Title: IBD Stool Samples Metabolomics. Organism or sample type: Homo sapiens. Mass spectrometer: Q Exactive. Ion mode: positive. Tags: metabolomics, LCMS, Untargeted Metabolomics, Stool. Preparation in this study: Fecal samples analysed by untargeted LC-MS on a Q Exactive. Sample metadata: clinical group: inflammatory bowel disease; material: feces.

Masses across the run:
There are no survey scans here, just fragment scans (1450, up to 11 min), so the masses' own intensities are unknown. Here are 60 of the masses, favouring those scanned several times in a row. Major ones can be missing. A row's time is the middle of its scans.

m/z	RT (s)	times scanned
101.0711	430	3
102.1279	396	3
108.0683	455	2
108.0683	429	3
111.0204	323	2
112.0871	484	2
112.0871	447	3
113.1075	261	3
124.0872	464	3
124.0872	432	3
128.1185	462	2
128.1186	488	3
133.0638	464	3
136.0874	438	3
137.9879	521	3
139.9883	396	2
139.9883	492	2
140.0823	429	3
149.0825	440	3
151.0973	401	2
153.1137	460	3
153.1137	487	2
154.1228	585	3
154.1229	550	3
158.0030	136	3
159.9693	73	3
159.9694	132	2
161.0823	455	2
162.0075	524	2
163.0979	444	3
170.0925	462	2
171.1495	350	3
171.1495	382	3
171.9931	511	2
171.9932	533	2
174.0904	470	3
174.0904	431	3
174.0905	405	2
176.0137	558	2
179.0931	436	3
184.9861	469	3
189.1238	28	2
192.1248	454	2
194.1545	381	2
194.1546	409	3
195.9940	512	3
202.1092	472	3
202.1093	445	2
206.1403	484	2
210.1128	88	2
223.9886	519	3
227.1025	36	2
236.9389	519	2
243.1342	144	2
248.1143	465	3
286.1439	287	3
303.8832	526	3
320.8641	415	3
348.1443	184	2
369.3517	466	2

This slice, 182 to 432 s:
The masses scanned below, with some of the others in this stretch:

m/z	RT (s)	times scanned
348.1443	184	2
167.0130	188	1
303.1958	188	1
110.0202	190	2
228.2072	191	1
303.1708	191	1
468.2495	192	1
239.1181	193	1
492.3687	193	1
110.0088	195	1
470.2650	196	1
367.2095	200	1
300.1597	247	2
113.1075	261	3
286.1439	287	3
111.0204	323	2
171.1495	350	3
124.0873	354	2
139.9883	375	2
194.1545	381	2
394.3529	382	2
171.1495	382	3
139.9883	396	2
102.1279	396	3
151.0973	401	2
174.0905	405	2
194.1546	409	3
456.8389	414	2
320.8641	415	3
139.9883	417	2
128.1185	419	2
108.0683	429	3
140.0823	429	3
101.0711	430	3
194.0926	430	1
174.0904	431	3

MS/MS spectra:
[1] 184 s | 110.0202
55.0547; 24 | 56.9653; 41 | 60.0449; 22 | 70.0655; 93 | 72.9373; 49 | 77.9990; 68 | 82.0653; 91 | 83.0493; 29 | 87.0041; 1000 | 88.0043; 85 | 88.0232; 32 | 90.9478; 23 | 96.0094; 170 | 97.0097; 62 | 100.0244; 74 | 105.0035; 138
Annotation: Likely inorganic or metal-containing ion. Estimated probability 0.91.

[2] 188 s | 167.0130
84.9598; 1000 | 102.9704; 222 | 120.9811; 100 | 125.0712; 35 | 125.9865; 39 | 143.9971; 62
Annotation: Likely inorganic or metal-containing ion. Estimated probability 0.80.

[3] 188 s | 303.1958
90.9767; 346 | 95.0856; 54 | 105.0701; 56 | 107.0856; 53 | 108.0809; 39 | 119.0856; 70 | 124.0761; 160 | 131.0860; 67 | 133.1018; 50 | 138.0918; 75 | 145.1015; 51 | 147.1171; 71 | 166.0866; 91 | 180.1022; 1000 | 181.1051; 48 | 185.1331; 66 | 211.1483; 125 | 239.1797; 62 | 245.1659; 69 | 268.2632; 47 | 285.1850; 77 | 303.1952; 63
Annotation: The ion is C19H27O3+. This scan alone may not settle the call. Much of the strong signal is not assigned to this ion.

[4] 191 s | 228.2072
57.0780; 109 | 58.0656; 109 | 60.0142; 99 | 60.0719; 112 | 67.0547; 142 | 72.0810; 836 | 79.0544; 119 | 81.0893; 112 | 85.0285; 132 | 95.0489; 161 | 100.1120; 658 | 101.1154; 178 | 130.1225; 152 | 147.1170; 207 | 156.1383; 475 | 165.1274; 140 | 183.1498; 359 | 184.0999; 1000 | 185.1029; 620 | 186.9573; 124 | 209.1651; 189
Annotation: Precursor loses C2H7N to 183.1498. By mass alone: 156.1383 C9H18NO+, 130.1225 C7H16NO+, 100.1120 C6H14N+, 72.0810 C4H10N+, 67.0547 C5H7+, 58.0656 C3H8N+.

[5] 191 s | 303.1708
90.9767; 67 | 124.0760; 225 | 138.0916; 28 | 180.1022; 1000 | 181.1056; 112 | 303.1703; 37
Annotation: Tentative composition C17H23N2O3+. Estimated probability 0.53.
Fragment ions: m/z 124.0760 C7H10NO+; m/z 180.1022 C10H14NO2+; m/z 303.1703 C17H23N2O3+ precursor

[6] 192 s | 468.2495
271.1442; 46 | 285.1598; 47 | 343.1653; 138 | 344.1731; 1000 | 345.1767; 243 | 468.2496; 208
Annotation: Tentative composition C26H34N3O5+. This scan alone may not settle the call. Estimated probability 0.76.
Fragment ions: m/z 271.1442 C16H19N2O2+; m/z 285.1598 C17H21N2O2+; m/z 343.1653 C19H23N2O4+; m/z 344.1731 C19H24N2O4+•; m/z 468.2496 C26H34N3O5+ precursor

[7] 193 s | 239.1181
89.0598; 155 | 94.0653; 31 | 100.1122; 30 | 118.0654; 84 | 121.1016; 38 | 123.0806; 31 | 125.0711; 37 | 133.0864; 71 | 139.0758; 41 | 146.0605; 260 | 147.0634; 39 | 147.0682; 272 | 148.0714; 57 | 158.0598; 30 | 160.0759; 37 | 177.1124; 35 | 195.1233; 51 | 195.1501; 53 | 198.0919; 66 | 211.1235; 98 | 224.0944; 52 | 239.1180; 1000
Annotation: Reads as calcium adduct ion (CaC9H19N4O+). Estimated probability 0.51.

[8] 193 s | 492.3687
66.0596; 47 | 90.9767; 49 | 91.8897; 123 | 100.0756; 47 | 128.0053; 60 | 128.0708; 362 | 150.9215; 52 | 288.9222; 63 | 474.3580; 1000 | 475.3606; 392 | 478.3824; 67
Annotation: Tentative composition C29H50NO5+. This scan alone may not settle the call. Estimated probability 0.75.
Fragment ions: m/z 100.0756 C5H10NO+; m/z 128.0708 C6H10NO2+; m/z 474.3580 C29H48NO4+ (H2O lost)

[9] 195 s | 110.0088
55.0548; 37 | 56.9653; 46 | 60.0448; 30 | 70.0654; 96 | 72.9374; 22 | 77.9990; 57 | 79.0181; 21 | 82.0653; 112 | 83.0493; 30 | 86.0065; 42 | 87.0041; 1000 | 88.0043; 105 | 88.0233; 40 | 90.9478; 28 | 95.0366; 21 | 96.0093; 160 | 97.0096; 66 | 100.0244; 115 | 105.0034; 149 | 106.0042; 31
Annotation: Reads as magnesium adduct ion (MgC3H4NO2+). Estimated probability 0.94.

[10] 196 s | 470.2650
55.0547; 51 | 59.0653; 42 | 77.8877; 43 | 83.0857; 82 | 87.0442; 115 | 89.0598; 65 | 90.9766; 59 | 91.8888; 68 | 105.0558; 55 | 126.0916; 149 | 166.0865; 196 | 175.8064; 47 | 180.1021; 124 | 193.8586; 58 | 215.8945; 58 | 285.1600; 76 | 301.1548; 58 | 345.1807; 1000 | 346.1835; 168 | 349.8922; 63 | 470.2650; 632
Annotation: Tentative composition C26H36N3O5+. May be an in-source fragment. Estimated probability 0.84.
Fragment ions: m/z 55.0547 C4H7+; m/z 83.0857 C6H11+; m/z 87.0442 C4H7O2+; m/z 105.0558 C4H9O3+; m/z 126.0916 C7H12NO+; m/z 166.0865 C9H12NO2+; m/z 180.1021 C10H14NO2+; m/z 285.1600 C17H21N2O2+; m/z 301.1548 C17H21N2O3+; m/z 345.1807 C19H25N2O4+; m/z 470.2650 C26H36N3O5+ precursor

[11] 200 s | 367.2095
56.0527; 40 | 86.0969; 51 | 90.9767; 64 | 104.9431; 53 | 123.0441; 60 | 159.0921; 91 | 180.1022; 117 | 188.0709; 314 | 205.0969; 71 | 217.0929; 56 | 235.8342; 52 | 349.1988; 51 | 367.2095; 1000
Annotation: Ranked ion formulas (unconfirmed): C16H27N6O4+ 0.66. The first would be C16H26N6O4 as [M+H]+. Under C16H27N6O4+: peaks explained: 349.1988 C16H25N6O3+, 217.0929 C7H13N4O4+, 205.0969 C11H13N2O2+, 188.0709 C11H10NO2+, 180.1022 C10H14NO2+, 159.0921 C10H11N2+, 123.0441 C7H7O2+, 86.0969 C5H12N+. Precursor loses H2O to 349.1988.

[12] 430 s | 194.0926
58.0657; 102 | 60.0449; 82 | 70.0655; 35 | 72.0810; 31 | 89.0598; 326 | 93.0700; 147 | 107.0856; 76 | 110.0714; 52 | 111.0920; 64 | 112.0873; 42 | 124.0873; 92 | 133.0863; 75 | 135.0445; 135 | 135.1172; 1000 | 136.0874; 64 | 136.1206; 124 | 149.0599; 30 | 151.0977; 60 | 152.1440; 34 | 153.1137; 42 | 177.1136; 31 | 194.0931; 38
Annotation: Tentative composition C9H12N3O2+. The call may need more than this one scan.

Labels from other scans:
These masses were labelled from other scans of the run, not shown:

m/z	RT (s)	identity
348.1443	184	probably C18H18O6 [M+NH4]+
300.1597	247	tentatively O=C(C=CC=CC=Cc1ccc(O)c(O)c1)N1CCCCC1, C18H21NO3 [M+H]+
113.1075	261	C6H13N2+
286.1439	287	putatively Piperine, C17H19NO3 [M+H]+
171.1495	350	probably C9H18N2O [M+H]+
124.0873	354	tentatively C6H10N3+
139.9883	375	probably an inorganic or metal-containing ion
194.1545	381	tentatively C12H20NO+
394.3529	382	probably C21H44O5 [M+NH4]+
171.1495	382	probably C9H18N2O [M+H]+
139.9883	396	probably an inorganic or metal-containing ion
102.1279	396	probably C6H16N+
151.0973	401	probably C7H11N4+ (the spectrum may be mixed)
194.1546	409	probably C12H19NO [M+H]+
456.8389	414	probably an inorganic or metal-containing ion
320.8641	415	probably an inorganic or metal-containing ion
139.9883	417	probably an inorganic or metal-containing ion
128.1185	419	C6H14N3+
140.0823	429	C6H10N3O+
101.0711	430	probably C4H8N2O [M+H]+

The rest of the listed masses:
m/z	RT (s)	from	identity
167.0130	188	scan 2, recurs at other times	probably an inorganic or metal-containing ion (perhaps background, or a peak's tail)
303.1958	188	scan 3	probably C19H27O3+ (the spectrum may be mixed)
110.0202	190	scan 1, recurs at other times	probably an inorganic or metal-containing ion (perhaps background, or a peak's tail)
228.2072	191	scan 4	unassigned
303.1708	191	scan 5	tentatively C17H23N2O3+
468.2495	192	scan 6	tentatively C26H34N3O5+
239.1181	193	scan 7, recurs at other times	probably a calcium adduct ion (perhaps background, or a peak's tail)
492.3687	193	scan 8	tentatively C29H50NO5+
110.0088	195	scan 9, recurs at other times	probably a magnesium adduct ion (perhaps background, or a peak's tail)
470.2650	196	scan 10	tentatively C26H36N3O5+
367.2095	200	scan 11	unassigned
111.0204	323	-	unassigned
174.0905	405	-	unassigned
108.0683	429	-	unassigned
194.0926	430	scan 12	tentatively C9H12N3O2+
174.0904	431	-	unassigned